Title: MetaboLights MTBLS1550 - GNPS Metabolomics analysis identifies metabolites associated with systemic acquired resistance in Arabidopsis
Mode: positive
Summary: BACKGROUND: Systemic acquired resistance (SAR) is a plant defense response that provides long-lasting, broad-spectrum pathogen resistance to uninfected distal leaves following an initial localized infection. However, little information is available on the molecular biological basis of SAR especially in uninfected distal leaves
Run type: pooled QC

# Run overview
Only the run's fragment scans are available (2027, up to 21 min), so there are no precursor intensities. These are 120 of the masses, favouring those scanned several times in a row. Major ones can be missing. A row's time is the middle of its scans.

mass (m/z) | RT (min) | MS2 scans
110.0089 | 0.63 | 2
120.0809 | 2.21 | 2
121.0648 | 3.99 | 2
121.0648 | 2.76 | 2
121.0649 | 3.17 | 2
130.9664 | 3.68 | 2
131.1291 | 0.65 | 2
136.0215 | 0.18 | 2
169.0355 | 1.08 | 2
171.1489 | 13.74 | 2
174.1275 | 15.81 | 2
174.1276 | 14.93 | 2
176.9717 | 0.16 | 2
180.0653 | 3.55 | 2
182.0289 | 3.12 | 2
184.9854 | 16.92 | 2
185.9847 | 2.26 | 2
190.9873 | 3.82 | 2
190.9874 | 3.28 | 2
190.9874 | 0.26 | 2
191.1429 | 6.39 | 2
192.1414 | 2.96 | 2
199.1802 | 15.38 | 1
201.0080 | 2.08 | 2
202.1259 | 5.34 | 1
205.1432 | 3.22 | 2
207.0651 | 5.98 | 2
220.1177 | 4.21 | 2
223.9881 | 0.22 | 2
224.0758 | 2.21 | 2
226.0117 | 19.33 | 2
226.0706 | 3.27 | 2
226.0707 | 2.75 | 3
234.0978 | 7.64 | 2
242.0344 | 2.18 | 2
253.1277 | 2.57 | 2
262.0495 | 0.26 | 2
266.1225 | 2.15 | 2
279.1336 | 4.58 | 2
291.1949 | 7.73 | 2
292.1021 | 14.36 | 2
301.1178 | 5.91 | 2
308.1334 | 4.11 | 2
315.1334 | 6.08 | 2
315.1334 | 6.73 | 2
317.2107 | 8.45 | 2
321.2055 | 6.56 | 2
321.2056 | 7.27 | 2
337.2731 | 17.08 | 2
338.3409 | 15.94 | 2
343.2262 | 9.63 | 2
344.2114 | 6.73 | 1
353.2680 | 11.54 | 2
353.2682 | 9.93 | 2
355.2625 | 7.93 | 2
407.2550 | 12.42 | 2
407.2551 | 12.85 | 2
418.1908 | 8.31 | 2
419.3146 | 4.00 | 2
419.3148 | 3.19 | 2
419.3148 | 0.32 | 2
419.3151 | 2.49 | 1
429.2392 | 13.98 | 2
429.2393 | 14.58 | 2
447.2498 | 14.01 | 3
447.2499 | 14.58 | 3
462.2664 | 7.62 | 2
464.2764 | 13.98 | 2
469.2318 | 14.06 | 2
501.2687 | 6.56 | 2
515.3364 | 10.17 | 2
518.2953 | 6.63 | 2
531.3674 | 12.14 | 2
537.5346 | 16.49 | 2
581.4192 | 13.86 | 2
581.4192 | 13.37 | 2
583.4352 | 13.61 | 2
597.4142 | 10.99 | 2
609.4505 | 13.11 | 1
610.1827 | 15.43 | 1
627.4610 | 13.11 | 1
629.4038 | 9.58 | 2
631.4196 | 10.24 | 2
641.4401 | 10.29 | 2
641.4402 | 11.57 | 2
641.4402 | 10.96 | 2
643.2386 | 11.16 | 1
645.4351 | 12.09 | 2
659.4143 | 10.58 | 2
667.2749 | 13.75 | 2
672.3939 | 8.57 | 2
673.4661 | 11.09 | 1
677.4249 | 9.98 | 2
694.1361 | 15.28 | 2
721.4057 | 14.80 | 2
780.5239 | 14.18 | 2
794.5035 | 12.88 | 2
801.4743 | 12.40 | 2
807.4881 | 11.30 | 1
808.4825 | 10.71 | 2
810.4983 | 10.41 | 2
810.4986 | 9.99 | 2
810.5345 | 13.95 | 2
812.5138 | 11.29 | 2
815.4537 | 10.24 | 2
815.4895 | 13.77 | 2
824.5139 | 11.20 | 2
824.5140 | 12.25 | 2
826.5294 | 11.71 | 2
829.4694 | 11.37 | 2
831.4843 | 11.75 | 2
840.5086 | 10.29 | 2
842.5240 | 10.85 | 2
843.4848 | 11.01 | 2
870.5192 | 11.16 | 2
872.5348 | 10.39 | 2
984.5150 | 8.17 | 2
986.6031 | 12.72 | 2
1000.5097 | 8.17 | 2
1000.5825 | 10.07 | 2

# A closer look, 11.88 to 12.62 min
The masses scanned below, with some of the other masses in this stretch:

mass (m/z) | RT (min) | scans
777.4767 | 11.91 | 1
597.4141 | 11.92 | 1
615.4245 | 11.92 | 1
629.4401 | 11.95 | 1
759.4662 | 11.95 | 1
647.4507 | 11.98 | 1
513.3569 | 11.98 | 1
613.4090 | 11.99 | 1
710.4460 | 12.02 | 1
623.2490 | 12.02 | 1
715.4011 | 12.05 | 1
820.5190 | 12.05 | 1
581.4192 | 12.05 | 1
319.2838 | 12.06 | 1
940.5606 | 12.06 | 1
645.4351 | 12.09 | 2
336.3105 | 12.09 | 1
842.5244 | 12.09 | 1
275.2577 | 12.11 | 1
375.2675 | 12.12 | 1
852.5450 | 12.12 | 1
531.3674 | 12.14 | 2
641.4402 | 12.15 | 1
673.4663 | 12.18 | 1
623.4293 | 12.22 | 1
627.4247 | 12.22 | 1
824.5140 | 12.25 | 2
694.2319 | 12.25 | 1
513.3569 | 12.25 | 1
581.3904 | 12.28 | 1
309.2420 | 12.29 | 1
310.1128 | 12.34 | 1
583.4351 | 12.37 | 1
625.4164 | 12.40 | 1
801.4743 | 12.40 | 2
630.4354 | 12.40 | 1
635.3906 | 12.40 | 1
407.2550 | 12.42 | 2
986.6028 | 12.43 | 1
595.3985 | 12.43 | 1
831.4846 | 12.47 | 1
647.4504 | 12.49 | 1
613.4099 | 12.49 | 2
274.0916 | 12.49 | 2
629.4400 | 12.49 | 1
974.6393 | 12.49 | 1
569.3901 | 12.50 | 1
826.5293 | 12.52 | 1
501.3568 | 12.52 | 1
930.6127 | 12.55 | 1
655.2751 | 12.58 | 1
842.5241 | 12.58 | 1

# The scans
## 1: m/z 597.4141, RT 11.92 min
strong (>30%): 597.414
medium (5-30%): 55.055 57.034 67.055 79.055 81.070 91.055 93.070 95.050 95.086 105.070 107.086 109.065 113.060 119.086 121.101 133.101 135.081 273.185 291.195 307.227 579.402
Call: Ion formula probably C37H57O6+. Confidence 0.81.
Fragment ions:
- 55.055 = C4H7+
- 57.034 = C3H5O+
- 67.055 = C5H7+
- 79.055 = C6H7+
- 81.070 = C6H9+
- 91.055 = C7H7+
- 93.070 = C7H9+
- 95.050 = C6H7O+
- 95.086 = C7H11+
- 105.070 = C8H9+
- 107.086 = C8H11+
- 109.065 = C7H9O+
- 113.060 = C6H9O2+
- 119.086 = C9H11+
- 121.101 = C9H13+
- 133.101 = C10H13+
- 135.081 = C9H11O+
- 273.185 = C18H25O2+
- 307.227 = C19H31O3+
- 597.414 = C37H57O6+ precursor

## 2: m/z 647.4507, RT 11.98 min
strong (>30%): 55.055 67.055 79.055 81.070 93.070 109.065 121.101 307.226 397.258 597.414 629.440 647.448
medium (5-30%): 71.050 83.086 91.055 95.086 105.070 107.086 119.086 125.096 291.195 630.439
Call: Ion formula probably C38H63O8+. Confidence 0.69.
Fragment ions:
- 55.055 = C4H7+
- 67.055 = C5H7+
- 71.050 = C4H7O+
- 79.055 = C6H7+
- 81.070 = C6H9+
- 83.086 = C6H11+
- 91.055 = C7H7+
- 93.070 = C7H9+
- 95.086 = C7H11+
- 105.070 = C8H9+
- 107.086 = C8H11+
- 109.065 = C7H9O+
- 119.086 = C9H11+
- 121.101 = C9H13+
- 125.096 = C8H13O+
- 307.226 = C19H31O3+
- 647.448 = C38H63O8+ precursor

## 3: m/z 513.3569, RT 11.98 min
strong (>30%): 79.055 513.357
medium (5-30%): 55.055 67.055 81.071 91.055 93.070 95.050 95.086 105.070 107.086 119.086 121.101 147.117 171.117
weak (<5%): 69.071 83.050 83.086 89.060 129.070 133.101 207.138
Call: The ion is C32H49O5+. Confidence 0.99.
Fragment ions:
- 55.055 = C4H7+
- 67.055 = C5H7+
- 69.071 = C5H9+
- 79.055 = C6H7+
- 81.071 = C6H9+
- 83.050 = C5H7O+
- 83.086 = C6H11+
- 91.055 = C7H7+
- 93.070 = C7H9+
- 95.050 = C6H7O+
- 95.086 = C7H11+
- 105.070 = C8H9+
- 107.086 = C8H11+
- 119.086 = C9H11+
- 121.101 = C9H13+
- 129.070 = C10H9+
- 133.101 = C10H13+
- 147.117 = C11H15+
- 171.117 = C13H15+
- 207.138 = C13H19O2+
- 513.357 = C32H49O5+ precursor

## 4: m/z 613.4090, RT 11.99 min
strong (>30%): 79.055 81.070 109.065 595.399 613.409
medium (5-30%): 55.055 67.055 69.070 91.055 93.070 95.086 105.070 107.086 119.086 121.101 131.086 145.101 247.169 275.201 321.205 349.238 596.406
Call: The ion is best explained as C37H57O7+.
Fragment ions:
- 55.055 = C4H7+
- 67.055 = C5H7+
- 69.070 = C5H9+
- 79.055 = C6H7+
- 81.070 = C6H9+
- 91.055 = C7H7+
- 93.070 = C7H9+
- 95.086 = C7H11+
- 105.070 = C8H9+
- 107.086 = C8H11+
- 109.065 = C7H9O+
- 119.086 = C9H11+
- 121.101 = C9H13+
- 131.086 = C10H11+
- 145.101 = C11H13+
- 275.201 = C18H27O2+
- 349.238 = C21H33O4+
- 595.399 = C37H55O6+ loss of H2O
- 613.409 = C37H57O7+ precursor

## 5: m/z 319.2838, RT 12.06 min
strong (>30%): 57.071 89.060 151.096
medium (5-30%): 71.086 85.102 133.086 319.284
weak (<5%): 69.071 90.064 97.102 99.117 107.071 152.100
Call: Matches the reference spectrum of Triethylene Glycol Monododecyl Ether. Formula C18H38O4, ion [M+H]+, structure C(CCCCC)CCCCCCOCCOCCOCCO. Branching and double-bond position are not determined by this spectrum.
Fragment ions:
- 57.071 = C4H9+
- 71.086 = C5H11+
- 85.102 = C6H13+
- 97.102 = C7H13+
- 99.117 = C7H15+
- 107.071 = C4H11O3+
- 151.096 = C6H15O4+
- 319.284 = C18H39O4+ precursor

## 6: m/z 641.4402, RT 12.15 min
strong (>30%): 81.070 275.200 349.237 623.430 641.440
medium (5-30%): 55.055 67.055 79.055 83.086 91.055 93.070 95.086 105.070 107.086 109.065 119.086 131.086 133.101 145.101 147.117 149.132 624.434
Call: Ion formula probably C39H61O7+. Confidence 0.72.
Structure candidates for C39H60O7 [M+H]+, most likely first:
- CCC=CCC1C(=O)C=CC1CCCCCCCC(=O)OCC(CO)OC(=O)CCCCCCCC1C=CC(=O)C1CC=CCC (in silico) 13%
- CCC=CCC1C(=O)C=CC1CCCCCCCC(=O)OCC(O)COC(=O)CCCCCCCC1C=CC(=O)C1CC=CCC (in silico) 4%
- other 83%
Fragment ions:
- 55.055 = C4H7+
- 67.055 = C5H7+
- 79.055 = C6H7+
- 81.070 = C6H9+
- 83.086 = C6H11+
- 91.055 = C7H7+
- 93.070 = C7H9+
- 95.086 = C7H11+
- 105.070 = C8H9+
- 107.086 = C8H11+
- 109.065 = C7H9O+
- 119.086 = C9H11+
- 131.086 = C10H11+
- 133.101 = C10H13+
- 145.101 = C11H13+
- 147.117 = C11H15+
- 149.132 = C11H17+
- 275.200 = C18H27O2+
- 349.237 = C21H33O4+
- 641.440 = C39H61O7+ precursor

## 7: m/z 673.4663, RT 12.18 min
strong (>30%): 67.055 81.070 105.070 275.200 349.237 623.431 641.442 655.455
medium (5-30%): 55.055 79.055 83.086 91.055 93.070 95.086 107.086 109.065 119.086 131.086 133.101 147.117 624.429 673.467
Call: Ion formula probably C40H65O8+. Confidence 0.78.
Fragment ions:
- 55.055 = C4H7+
- 67.055 = C5H7+
- 79.055 = C6H7+
- 81.070 = C6H9+
- 83.086 = C6H11+
- 91.055 = C7H7+
- 93.070 = C7H9+
- 95.086 = C7H11+
- 105.070 = C8H9+
- 107.086 = C8H11+
- 109.065 = C7H9O+
- 119.086 = C9H11+
- 131.086 = C10H11+
- 133.101 = C10H13+
- 147.117 = C11H15+
- 349.237 = C21H33O4+
- 623.431 = C39H59O6+
- 641.442 = C39H61O7+ loss of CH4O
- 673.467 = C40H65O8+ precursor

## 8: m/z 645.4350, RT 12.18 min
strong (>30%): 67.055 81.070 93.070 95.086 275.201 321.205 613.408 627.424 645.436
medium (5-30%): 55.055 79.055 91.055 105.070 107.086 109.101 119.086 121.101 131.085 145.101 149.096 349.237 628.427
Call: Ion formula probably C38H61O8+. Confidence 0.78.
Fragment ions:
- 55.055 = C4H7+
- 67.055 = C5H7+
- 79.055 = C6H7+
- 81.070 = C6H9+
- 91.055 = C7H7+
- 93.070 = C7H9+
- 95.086 = C7H11+
- 105.070 = C8H9+
- 107.086 = C8H11+
- 109.101 = C8H13+
- 119.086 = C9H11+
- 121.101 = C9H13+
- 131.085 = C10H11+
- 145.101 = C11H13+
- 149.096 = C10H13O+
- 275.201 = C18H27O2+
- 645.436 = C38H61O8+ precursor

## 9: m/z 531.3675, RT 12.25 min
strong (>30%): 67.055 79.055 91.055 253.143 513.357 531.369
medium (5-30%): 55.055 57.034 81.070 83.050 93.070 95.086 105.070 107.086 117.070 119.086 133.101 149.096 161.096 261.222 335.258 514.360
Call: The ion is C32H51O6+. Confidence 0.96.
Fragment ions:
- 55.055 = C4H7+
- 57.034 = C3H5O+
- 67.055 = C5H7+
- 79.055 = C6H7+
- 81.070 = C6H9+
- 83.050 = C5H7O+
- 91.055 = C7H7+
- 93.070 = C7H9+
- 95.086 = C7H11+
- 105.070 = C8H9+
- 107.086 = C8H11+
- 117.070 = C9H9+
- 119.086 = C9H11+
- 133.101 = C10H13+
- 149.096 = C10H13O+
- 161.096 = C11H13O+
- 253.143 = C14H21O4+
- 261.222 = C18H29O+
- 335.258 = C21H35O3+
- 513.357 = C32H49O5+ loss of H2O
- 531.369 = C32H51O6+ precursor

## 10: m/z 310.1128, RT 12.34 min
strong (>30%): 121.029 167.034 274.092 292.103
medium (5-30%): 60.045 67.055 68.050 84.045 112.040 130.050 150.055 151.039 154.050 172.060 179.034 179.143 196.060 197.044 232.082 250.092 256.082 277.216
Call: [M+H]+ of C11H19NO9; probably N-acetylneuraminate, CC(=O)NC1C(O)CC(O)(C(=O)O)OC1C(O)C(O)CO or a near isomer. Confidence 0.75. Class: Organooxygen compounds.
Structure candidates for C11H19NO9 [M+H]+, most likely first:
- N-acetylneuraminate, CC(=O)NC1C(O)CC(O)(C(=O)O)OC1C(O)C(O)CO 33%
- Aceneuramic acid, CC(=O)NC(C(O)CC(=O)C(=O)O)C(O)C(O)C(O)CO 6%
- other 61%
Fragment ions:
- 60.045 = C2H6NO+
- 67.055 = C5H7+
- 68.050 = C4H6N+
- 84.045 = C4H6NO+
- 112.040 = C5H6NO2+
- 121.029 = C7H5O2+
- 130.050 = C5H8NO3+
- 150.055 = C8H8NO2+
- 151.039 = C8H7O3+
- 154.050 = C7H8NO3+
- 167.034 = C8H7O4+
- 172.060 = C7H10NO4+
- 179.034 = C9H7O4+
- 196.060 = C9H10NO4+
- 197.044 = C9H9O5+
- 232.082 = C9H14NO6+ loss of C2H6O3
- 250.092 = C9H16NO7+ loss of C2H4O2
- 256.082 = C11H14NO6+ loss of 3 H2O
- 274.092 = C11H16NO7+ loss of 2 H2O
- 292.103 = C11H18NO8+ loss of H2O

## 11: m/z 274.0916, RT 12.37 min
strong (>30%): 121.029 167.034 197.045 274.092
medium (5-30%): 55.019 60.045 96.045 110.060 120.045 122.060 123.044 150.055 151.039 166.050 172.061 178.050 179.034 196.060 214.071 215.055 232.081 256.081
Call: The ion is C11H16NO7+. Confidence 1.00. Class: Organooxygen compounds.
Fragment ions:
- 55.019 = C3H3O+
- 60.045 = C2H6NO+
- 96.045 = C5H6NO+
- 110.060 = C6H8NO+
- 120.045 = C7H6NO+
- 121.029 = C7H5O2+
- 122.060 = C7H8NO+
- 123.044 = C7H7O2+
- 150.055 = C8H8NO2+
- 151.039 = C8H7O3+
- 166.050 = C8H8NO3+
- 167.034 = C8H7O4+
- 172.061 = C7H10NO4+
- 178.050 = C9H8NO3+
- 179.034 = C9H7O4+
- 196.060 = C9H10NO4+ loss of C2H6O3
- 197.045 = C9H9O5+ loss of C2H7NO2
- 214.071 = C9H12NO5+ loss of C2H4O2
- 215.055 = C9H11O6+ loss of C2H5NO
- 256.081 = C11H14NO6+ loss of H2O
- 274.092 = C11H16NO7+ precursor

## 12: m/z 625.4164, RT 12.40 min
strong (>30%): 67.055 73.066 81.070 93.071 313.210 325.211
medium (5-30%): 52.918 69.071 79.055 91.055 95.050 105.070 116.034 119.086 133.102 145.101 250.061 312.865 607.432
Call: Possibly a dimer of the ion at 313.210. By mass alone: 133.102 C10H13+, 119.086 C9H11+, 105.070 C8H9+, 95.050 C6H7O+, 93.071 C7H9+, 91.055 C7H7+, 81.070 C6H9+, 79.055 C6H7+, 73.066 C4H9O+, 69.071 C5H9+, 67.055 C5H7+. No formula scored well. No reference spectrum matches.

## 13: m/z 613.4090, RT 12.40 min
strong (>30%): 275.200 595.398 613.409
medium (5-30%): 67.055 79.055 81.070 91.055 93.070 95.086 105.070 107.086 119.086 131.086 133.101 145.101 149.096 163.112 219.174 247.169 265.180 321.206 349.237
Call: By mass alone: 163.112 C11H15O+, 149.096 C10H13O+, 145.101 C11H13+, 133.101 C10H13+, 131.086 C10H11+, 119.086 C9H11+, 107.086 C8H11+, 105.070 C8H9+, 95.086 C7H11+, 93.070 C7H9+, 91.055 C7H7+, 81.070 C6H9+, 79.055 C6H7+. No formula scored well. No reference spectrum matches.

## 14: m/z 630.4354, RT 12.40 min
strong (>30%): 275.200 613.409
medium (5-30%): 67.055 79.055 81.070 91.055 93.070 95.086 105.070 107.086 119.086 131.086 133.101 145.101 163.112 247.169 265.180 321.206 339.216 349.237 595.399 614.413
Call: Likely formula C37H56O7 ([M+NH4]+, ion C37H60NO7+).

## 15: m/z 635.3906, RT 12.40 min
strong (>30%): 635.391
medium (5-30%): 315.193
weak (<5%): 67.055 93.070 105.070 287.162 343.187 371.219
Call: Comes out with scan 14, and together they fit one molecule, C37H56O7, as [M+NH4]+ there and [M+Na]+ here. The ion is then C37H56NaO7+.
Fragment ions:
- 67.055 = C5H7+
- 93.070 = C7H9+
- 105.070 = C8H9+
- 287.162 = C16H24NaO3+
- 315.193 = C18H28NaO3+
- 371.219 = C21H32NaO4+
- 635.391 = C37H56NaO7+ precursor

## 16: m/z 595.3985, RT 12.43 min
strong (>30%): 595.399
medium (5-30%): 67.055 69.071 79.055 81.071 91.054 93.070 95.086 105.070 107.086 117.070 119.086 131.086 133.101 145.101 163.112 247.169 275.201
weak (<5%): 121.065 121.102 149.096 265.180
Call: Comes out with scan 14, and the two masses fit one molecule, C37H56O7, as [M+NH4]+ there and [M+H-H2O]+ here. Without that clue: Formula candidates: C37H55O6+ 0.77. Assuming C37H55O6+: assigned product ions: 275.201 C18H27O2+, 265.180 C16H25O3+, 247.169 C16H23O2+, 163.112 C11H15O+, 149.096 C10H13O+, 145.101 C11H13+, 133.101 C10H13+, 131.086 C10H11+, 121.102 C9H13+, 121.065 C8H9O+, 119.086 C9H11+, 117.070 C9H9+, 107.086 C8H11+, 105.070 C8H9+, 95.086 C7H11+, 93.070 C7H9+, 91.054 C7H7+, 81.071 C6H9+, 79.055 C6H7+, 69.071 C5H9+, 67.055 C5H7+. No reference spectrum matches. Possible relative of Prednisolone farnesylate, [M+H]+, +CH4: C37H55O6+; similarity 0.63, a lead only.

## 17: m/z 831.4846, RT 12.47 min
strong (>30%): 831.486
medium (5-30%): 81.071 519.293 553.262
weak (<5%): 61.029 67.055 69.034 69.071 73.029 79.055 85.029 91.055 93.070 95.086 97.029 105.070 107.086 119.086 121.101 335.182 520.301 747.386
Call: By mass alone: 121.101 C9H13+, 119.086 C9H11+, 107.086 C8H11+, 105.070 C8H9+, 97.029 C5H5O2+, 95.086 C7H11+, 93.070 C7H9+, 91.055 C7H7+, 85.029 C4H5O2+, 81.071 C6H9+, 79.055 C6H7+, 73.029 C3H5O2+. No formula scored well. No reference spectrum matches.

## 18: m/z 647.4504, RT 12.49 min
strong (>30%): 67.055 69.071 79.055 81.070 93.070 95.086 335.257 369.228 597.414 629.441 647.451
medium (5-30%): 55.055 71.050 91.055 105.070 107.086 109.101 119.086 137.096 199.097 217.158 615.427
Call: Ion formula probably C38H63O8+. Confidence 0.69.
Fragment ions:
- 55.055 = C4H7+
- 67.055 = C5H7+
- 69.071 = C5H9+
- 71.050 = C4H7O+
- 79.055 = C6H7+
- 81.070 = C6H9+
- 91.055 = C7H7+
- 93.070 = C7H9+
- 95.086 = C7H11+
- 105.070 = C8H9+
- 107.086 = C8H11+
- 109.101 = C8H13+
- 119.086 = C9H11+
- 137.096 = C9H13O+
- 199.097 = C10H15O4+
- 369.228 = C20H33O6+
- 615.427 = C37H59O7+ loss of CH4O
- 629.441 = C38H61O7+ loss of H2O
- 647.451 = C38H63O8+ precursor

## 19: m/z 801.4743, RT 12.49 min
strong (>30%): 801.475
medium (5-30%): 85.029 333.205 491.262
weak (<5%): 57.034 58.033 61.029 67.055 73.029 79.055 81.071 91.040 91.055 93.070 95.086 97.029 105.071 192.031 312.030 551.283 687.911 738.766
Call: By mass alone: 105.071 C8H9+, 97.029 C5H5O2+, 95.086 C7H11+, 93.070 C7H9+, 91.040 C3H7O3+, 85.029 C4H5O2+, 79.055 C6H7+. No formula scored well. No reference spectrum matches.

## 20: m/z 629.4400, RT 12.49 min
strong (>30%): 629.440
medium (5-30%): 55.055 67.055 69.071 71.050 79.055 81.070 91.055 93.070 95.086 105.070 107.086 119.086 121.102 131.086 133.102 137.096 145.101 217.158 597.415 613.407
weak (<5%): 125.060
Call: Neutral losses: CH4O to 597.415. Formula candidates: C38H61O7+ 0.88. The first would be C38H60O7 as [M+H]+. Assuming C38H61O7+: assigned ions: 597.415 C37H57O6+, 217.158 C15H21O+, 145.101 C11H13+, 137.096 C9H13O+, 133.102 C10H13+, 131.086 C10H11+, 125.060 C7H9O2+, 121.102 C9H13+, 119.086 C9H11+, 107.086 C8H11+, 105.070 C8H9+, 95.086 C7H11+, 93.070 C7H9+, 91.055 C7H7+, 81.070 C6H9+, 79.055 C6H7+, 71.050 C4H7O+, 69.071 C5H9+, 67.055 C5H7+, 55.055 C4H7+. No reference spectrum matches.

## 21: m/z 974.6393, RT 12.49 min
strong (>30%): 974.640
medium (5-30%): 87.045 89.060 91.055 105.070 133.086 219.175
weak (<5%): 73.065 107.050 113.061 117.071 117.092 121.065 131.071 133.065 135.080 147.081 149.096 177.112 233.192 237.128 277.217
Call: By mass alone: 135.080 C9H11O+, 133.086 C6H13O3+, 131.071 C6H11O3+, 121.065 C8H9O+, 117.071 C9H9+, 113.061 C6H9O2+, 107.050 C7H7O+, 105.070 C8H9+, 91.055 C7H7+, 89.060 C4H9O2+, 87.045 C4H7O2+. No formula scored well. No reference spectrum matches.

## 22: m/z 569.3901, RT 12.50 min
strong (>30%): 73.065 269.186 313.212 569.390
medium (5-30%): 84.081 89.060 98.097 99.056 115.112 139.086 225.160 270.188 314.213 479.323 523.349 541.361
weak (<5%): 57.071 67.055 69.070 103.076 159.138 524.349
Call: Neutral losses: C2H4 to 541.361. By mass alone: 139.086 C7H11N2O+, 115.112 C7H15O+, 99.056 C4H7N2O+, 98.097 C6H12N+, 89.060 C4H9O2+, 84.081 C5H10N+, 73.065 C4H9O+. No formula scored well. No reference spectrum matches.

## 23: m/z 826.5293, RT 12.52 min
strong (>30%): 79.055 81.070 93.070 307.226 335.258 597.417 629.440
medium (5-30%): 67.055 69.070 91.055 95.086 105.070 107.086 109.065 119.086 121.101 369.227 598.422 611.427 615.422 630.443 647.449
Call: By mass alone: 121.101 C9H13+, 119.086 C9H11+, 109.065 C7H9O+, 107.086 C8H11+, 105.070 C8H9+, 95.086 C7H11+, 93.070 C7H9+, 91.055 C7H7+, 81.070 C6H9+, 79.055 C6H7+, 69.070 C5H9+, 67.055 C5H7+. No formula scored well. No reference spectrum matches.

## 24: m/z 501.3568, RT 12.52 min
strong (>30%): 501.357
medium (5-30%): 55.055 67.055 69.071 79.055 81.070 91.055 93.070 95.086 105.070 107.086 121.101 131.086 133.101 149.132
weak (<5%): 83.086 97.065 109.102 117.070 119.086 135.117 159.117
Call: Ion formula probably C31H49O5+.
Fragment ions:
- 55.055 = C4H7+
- 67.055 = C5H7+
- 69.071 = C5H9+
- 79.055 = C6H7+
- 81.070 = C6H9+
- 83.086 = C6H11+
- 91.055 = C7H7+
- 93.070 = C7H9+
- 95.086 = C7H11+
- 97.065 = C6H9O+
- 105.070 = C8H9+
- 107.086 = C8H11+
- 109.102 = C8H13+
- 117.070 = C9H9+
- 119.086 = C9H11+
- 121.101 = C9H13+
- 131.086 = C10H11+
- 133.101 = C10H13+
- 135.117 = C10H15+
- 149.132 = C11H17+
- 159.117 = C12H15+
- 501.357 = C31H49O5+ precursor

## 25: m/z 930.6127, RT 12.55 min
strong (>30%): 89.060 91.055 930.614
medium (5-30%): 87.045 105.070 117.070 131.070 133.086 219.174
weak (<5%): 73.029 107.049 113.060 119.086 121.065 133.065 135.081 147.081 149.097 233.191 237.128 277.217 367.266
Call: Likely formula C49H84O15 ([M+NH4]+, ion C49H88NO15+). Confidence 0.82.
Fragment ions:
- 87.045 = C4H7O2+
- 89.060 = C4H9O2+
- 91.055 = C7H7+
- 105.070 = C8H9+
- 107.049 = C7H7O+
- 113.060 = C6H9O2+
- 117.070 = C9H9+
- 119.086 = C9H11+
- 121.065 = C8H9O+
- 131.070 = C6H11O3+
- 133.065 = C9H9O+
- 133.086 = C6H13O3+
- 135.081 = C9H11O+
- 147.081 = C10H11O+
- 149.097 = C10H13O+
- 219.174 = C15H23O+
- 233.191 = C16H25O+
- 237.128 = C17H17O+
- 277.217 = C18H29O2+
- 930.614 = C49H88NO15+ precursor

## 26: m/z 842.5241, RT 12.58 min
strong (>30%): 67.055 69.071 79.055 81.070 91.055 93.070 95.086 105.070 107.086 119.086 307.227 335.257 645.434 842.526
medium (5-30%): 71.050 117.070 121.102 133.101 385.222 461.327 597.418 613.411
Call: By mass alone: 133.101 C10H13+, 121.102 C9H13+, 119.086 C9H11+, 117.070 C9H9+, 107.086 C8H11+, 105.070 C8H9+, 95.086 C7H11+, 93.070 C7H9+, 91.055 C7H7+, 81.070 C6H9+, 79.055 C6H7+, 71.050 C4H7O+, 69.071 C5H9+, 67.055 C5H7+. No formula scored well. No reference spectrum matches.

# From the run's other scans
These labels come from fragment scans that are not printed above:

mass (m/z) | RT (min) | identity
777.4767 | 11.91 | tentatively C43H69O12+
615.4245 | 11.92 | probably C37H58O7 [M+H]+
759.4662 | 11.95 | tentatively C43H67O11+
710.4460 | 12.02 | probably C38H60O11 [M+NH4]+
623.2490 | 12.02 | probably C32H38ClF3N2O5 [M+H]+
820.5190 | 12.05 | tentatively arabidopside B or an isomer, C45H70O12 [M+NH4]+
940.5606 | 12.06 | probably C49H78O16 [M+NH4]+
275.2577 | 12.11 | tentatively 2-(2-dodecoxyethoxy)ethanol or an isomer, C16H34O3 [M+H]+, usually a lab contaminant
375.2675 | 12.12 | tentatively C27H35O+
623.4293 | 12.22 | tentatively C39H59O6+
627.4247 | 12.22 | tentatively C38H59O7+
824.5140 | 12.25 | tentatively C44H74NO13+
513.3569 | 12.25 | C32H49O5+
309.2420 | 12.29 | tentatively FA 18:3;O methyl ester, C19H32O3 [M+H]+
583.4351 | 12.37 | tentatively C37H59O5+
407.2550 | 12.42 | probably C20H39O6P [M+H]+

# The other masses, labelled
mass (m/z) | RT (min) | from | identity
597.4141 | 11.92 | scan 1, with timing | probably [M+H-H2O]+ of the molecule that gives 615.4245 (C37H58O7)
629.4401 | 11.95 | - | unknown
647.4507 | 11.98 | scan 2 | tentatively C38H63O8+
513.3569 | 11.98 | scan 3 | C32H49O5+
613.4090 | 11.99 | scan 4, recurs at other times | C37H57O7+ (perhaps background, or a peak's tail)
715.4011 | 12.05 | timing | probably [M+Na]+ of the molecule that gives 710.4460 (C38H60O11)
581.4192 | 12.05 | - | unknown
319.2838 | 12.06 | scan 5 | putatively Triethylene Glycol Monododecyl Ether or an isomer, C18H38O4 [M+H]+, usually a lab contaminant
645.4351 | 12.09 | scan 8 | tentatively C38H61O8+
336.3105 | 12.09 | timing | probably [M+NH4]+ of the molecule that gives 319.2838 (putatively Triethylene Glycol Monododecyl Ether or an isomer), usually a lab contaminant
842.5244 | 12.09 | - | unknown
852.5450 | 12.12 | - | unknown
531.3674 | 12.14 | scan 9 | C32H51O6+
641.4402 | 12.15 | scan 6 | tentatively C39H61O7+
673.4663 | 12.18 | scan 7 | tentatively C40H65O8+
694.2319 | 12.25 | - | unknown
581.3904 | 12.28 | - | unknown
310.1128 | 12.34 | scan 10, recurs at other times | likely N-acetylneuraminate or an isomer, C11H19NO9 [M+H]+ (perhaps background, or a peak's tail)
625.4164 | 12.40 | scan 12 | unknown
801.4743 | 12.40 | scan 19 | unknown
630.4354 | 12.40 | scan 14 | probably C37H56O7 [M+NH4]+
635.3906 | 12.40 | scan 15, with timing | probably [M+Na]+ of the molecule that gives 630.4354 (C37H56O7)
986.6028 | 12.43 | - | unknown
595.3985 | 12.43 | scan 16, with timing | probably [M+H-H2O]+ of the molecule that gives 630.4354 (C37H56O7)
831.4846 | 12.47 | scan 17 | unknown
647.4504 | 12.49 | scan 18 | tentatively C38H63O8+
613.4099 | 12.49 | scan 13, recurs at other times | unknown (perhaps background, or a peak's tail)
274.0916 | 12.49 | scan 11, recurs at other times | C11H16NO7+ (perhaps background, or a peak's tail)
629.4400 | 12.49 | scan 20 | unknown
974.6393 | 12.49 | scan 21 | unknown
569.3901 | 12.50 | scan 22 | unknown
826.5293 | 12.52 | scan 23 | unknown
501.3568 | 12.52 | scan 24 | tentatively C31H49O5+
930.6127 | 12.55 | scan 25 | probably C49H84O15 [M+NH4]+
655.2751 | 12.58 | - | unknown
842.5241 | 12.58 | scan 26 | unknown

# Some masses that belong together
- At 11.92 min, 2 masses probably come from one molecule, C37H58O7: 615.4245 [M+H]+ and 597.4141 [M+H-H2O]+.
- At 12.02 min, 2 masses probably come from one molecule, C38H60O11: 710.4460 [M+NH4]+ and 715.4011 [M+Na]+.
- At 12.06 min, 2 masses probably come from one molecule, putatively Triethylene Glycol Monododecyl Ether or an isomer (C18H38O4), usually a lab contaminant: 319.2838 [M+H]+ and 336.3105 [M+NH4]+.
- At 12.40 min, 3 masses probably come from one molecule, C37H56O7: 630.4354 [M+NH4]+, 635.3906 [M+Na]+ and 595.3985 [M+H-H2O]+.